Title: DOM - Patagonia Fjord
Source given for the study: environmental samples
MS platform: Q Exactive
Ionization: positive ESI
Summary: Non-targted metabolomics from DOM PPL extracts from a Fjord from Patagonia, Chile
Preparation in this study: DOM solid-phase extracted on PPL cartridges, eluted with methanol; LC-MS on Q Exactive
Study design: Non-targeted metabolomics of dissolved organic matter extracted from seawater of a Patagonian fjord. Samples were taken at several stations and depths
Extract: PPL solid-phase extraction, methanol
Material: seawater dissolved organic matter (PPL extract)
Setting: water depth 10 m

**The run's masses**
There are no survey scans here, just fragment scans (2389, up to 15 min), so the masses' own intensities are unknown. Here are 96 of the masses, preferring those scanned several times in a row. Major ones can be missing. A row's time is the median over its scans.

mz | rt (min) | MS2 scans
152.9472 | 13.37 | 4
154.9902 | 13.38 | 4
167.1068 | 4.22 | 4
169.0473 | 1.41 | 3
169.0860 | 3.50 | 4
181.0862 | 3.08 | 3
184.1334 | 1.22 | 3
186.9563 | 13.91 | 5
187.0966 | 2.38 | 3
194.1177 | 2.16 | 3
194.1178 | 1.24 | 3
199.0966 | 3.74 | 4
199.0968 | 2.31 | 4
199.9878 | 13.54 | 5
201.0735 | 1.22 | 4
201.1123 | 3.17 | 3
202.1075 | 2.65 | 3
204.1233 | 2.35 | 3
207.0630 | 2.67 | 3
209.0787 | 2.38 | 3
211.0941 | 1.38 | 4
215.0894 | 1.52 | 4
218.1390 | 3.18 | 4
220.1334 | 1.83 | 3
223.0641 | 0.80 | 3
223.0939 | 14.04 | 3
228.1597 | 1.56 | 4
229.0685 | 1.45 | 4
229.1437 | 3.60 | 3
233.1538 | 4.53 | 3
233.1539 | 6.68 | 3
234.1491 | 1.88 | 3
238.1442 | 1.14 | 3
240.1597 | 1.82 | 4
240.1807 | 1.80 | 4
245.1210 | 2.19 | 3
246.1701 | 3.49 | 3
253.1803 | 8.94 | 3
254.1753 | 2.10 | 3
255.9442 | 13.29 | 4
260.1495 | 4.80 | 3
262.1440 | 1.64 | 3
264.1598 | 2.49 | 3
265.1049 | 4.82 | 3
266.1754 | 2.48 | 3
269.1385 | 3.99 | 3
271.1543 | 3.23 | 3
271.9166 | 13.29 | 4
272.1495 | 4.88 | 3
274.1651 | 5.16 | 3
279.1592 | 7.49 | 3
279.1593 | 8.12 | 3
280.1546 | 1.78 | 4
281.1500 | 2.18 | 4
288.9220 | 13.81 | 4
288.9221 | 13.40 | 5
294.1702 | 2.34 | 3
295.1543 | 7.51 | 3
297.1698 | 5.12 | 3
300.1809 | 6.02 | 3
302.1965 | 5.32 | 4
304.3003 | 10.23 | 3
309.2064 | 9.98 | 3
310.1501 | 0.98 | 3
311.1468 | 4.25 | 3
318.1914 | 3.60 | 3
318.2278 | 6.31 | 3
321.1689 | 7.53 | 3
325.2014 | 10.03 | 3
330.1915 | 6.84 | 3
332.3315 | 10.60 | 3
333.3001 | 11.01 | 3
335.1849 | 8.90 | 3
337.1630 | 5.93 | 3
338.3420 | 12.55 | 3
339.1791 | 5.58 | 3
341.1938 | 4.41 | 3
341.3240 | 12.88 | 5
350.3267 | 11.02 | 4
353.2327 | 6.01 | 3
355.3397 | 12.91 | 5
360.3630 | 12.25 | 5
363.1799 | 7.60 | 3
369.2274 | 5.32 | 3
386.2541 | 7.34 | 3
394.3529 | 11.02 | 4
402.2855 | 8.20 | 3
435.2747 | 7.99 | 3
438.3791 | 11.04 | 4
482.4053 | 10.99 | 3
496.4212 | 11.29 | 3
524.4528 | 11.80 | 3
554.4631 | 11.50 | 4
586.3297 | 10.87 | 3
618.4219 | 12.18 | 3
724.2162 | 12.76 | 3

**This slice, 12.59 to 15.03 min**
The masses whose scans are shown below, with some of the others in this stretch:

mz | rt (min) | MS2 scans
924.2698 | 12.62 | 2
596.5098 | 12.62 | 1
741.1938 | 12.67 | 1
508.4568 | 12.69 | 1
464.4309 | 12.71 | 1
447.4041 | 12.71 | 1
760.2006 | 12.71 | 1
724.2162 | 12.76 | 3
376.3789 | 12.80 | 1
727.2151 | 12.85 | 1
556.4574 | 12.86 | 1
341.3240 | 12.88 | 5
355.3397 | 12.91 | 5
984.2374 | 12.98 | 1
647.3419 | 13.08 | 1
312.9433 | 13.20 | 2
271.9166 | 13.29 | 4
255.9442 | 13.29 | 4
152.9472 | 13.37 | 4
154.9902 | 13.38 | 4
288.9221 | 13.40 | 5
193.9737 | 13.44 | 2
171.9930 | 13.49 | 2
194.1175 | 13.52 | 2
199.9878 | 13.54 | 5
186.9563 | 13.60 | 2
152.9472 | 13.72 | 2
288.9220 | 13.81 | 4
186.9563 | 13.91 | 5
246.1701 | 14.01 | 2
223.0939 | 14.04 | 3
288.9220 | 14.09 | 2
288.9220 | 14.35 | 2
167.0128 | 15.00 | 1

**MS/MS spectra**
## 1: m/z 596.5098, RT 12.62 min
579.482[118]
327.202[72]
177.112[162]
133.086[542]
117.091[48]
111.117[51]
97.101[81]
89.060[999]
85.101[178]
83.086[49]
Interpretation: C32H70NO8+; most likely C32H66O8 as [M+NH4]+. No structure assigned. (p = 0.96).
Structure candidates for C32H66O8 [M+NH4]+, most likely first: 51% CCCCCCCCCCCCCCCCCCOCCOCCOCCOCCOCCOCCOCCO | 49% not listed
Peaks: m/z 579.482 C32H67O8+ (NH3 lost) | m/z 327.202 C14H31O8+ | m/z 117.091 C6H13O2+ | m/z 111.117 C8H15+ | m/z 97.101 C7H13+ | m/z 85.101 C6H13+ | m/z 83.086 C6H11+

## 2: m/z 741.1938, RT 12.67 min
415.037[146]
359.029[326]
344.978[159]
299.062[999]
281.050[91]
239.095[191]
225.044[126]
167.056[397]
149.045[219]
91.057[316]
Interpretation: Reads as siloxane background ion. (p = 0.95)

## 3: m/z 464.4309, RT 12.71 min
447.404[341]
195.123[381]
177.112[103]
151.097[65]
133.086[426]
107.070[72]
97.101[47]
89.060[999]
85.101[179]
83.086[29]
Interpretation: Tentatively 2-[2-[2-(2-octadecoxyethoxy)ethoxy]ethoxy]ethanol, CCCCCCCCCCCCCCCCCCOCCOCCOCCOCCO or a related isomer (C26H54O5, [M+NH4]+). (p = 0.69). Likely class: Organooxygen compounds.
Peaks: m/z 447.404 C26H55O5+ (NH3 lost) | m/z 195.123 C8H19O5+ | m/z 151.097 C6H15O4+ | m/z 107.070 C4H11O3+ | m/z 97.101 C7H13+ | m/z 85.101 C6H13+

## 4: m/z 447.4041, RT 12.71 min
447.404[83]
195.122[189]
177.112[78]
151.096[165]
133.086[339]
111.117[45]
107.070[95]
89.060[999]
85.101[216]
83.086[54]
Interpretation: Appears at about the same time as scan 3, and together they fit one molecule, C26H54O5, as [M+NH4]+ there and [M+H]+ here. That would make the ion C26H55O5+.
Structure candidates for C26H54O5 [M+H]+, most likely first: 49% 2-[2-[2-(2-octadecoxyethoxy)ethoxy]ethoxy]ethanol, CCCCCCCCCCCCCCCCCCOCCOCCOCCOCCO | 51% not listed
Peaks: m/z 447.404 precursor | m/z 195.122 C8H19O5+ | m/z 151.096 C6H15O4+ | m/z 111.117 C8H15+ | m/z 107.070 C4H11O3+ | m/z 85.101 C6H13+ | m/z 83.086 C6H11+

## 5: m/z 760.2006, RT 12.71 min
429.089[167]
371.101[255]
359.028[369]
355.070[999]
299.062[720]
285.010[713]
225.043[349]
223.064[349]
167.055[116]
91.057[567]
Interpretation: Reads as siloxane background ion. (p = 0.95)

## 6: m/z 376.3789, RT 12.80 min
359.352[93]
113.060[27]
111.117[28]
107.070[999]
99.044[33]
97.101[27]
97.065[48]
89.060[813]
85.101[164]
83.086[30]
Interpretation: Tentatively 2-(2-octadecoxyethoxy)ethanol, CCCCCCCCCCCCCCCCCCOCCOCCO or a related isomer (C22H46O3, [M+NH4]+). (p = 0.51).
Structure candidates for C22H46O3 [M+NH4]+, most likely first: 42% 2-(2-octadecoxyethoxy)ethanol, CCCCCCCCCCCCCCCCCCOCCOCCO | 16% 2-[2-(16-methylheptadecoxy)ethoxy]ethanol, CC(C)CCCCCCCCCCCCCCCOCCOCCO | 42% not listed
Peaks: m/z 359.352 C22H47O3+ (NH3 lost) | m/z 107.070 C4H11O3+ | m/z 97.065 C6H9O+ | m/z 85.101 C6H13+

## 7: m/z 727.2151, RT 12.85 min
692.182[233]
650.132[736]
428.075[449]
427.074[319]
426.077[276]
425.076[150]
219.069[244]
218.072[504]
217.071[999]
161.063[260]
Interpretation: Candidate ion formulas, none certain: C39H39N2O8S2+ 0.09. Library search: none.

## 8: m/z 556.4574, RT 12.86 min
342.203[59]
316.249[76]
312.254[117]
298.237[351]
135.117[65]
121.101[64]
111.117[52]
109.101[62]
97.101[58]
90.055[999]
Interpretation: C32H62NO6+; most likely C32H61NO6 as [M+H]+. No structure assigned. (p = 0.87). Likely class: Carboxylic acids and derivatives.
Peaks: m/z 316.249 C17H34NO4+ | m/z 312.254 C18H34NO3+ | m/z 298.237 C17H32NO3+ | m/z 135.117 C10H15+ | m/z 111.117 C8H15+ | m/z 109.101 C8H13+ | m/z 97.101 C7H13+ | m/z 90.055 C3H8NO2+

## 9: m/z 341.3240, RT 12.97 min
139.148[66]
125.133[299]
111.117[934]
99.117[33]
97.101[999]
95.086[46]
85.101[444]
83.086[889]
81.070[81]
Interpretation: C22H45S+; most likely C22H44S as [M+H]+. No structure assigned. (p = 0.84).
Peaks: m/z 139.148 C10H19+ | m/z 125.133 C9H17+ | m/z 111.117 C8H15+ | m/z 97.101 C7H13+ | m/z 95.086 C7H11+ | m/z 85.101 C6H13+ | m/z 83.086 C6H11+ | m/z 81.070 C6H9+

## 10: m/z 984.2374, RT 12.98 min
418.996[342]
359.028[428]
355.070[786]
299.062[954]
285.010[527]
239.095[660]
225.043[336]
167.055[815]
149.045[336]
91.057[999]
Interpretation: Reads as siloxane background ion. (p = 0.95)

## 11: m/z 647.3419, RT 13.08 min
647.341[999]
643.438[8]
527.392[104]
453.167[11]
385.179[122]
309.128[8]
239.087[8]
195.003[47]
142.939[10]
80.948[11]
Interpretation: No formula scored well. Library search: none.

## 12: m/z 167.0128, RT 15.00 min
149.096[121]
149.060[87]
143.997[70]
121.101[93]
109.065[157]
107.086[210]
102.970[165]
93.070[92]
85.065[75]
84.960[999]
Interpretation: Probably not a sample metabolite as such: calcium adduct ion, CaC5H7N2O2+. (p = 0.54)

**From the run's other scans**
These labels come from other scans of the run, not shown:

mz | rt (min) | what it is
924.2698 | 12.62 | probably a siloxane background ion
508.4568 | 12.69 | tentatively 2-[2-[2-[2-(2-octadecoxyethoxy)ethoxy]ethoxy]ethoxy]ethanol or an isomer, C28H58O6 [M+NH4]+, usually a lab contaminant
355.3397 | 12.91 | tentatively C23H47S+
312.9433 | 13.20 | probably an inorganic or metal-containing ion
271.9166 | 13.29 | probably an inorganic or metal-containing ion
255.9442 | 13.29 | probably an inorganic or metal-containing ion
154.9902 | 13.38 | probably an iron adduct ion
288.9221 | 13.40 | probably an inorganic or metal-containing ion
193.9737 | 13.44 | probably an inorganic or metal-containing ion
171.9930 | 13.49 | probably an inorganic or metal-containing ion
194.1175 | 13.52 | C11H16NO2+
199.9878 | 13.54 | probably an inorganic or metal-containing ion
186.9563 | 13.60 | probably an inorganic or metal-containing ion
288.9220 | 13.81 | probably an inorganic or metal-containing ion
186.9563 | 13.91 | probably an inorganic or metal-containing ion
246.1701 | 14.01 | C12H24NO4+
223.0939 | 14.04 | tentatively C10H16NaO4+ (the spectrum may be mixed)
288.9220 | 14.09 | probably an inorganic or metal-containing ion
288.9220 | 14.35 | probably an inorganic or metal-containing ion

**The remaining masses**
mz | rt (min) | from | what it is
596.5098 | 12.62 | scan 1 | probably C32H66O8 [M+NH4]+, in a PEG-type series, so probably a contaminant
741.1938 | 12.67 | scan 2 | probably a siloxane background ion
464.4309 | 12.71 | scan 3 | tentatively 2-[2-[2-(2-octadecoxyethoxy)ethoxy]ethoxy]ethanol or an isomer, C26H54O5 [M+NH4]+, usually a lab contaminant
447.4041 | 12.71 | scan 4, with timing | probably [M+H]+ of the molecule that gives 464.4309 (C26H54O5), usually a lab contaminant
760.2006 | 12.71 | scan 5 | probably a siloxane background ion
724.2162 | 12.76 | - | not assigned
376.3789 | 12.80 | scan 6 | tentatively 2-(2-octadecoxyethoxy)ethanol or an isomer, C22H46O3 [M+NH4]+, usually a lab contaminant
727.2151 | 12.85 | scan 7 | not assigned
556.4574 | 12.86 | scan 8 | probably C32H61NO6 [M+H]+
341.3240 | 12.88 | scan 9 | probably C22H44S [M+H]+
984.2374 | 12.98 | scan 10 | probably a siloxane background ion
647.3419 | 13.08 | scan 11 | not assigned
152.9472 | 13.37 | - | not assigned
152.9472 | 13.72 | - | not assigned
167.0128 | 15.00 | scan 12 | probably a calcium adduct ion

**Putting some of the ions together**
- At 12.71 min, 2 masses probably come from one molecule, tentatively 2-[2-[2-(2-octadecoxyethoxy)ethoxy]ethoxy]ethanol or an isomer (C26H54O5), usually a lab contaminant: 464.4309 [M+NH4]+ and 447.4041 [M+H]+.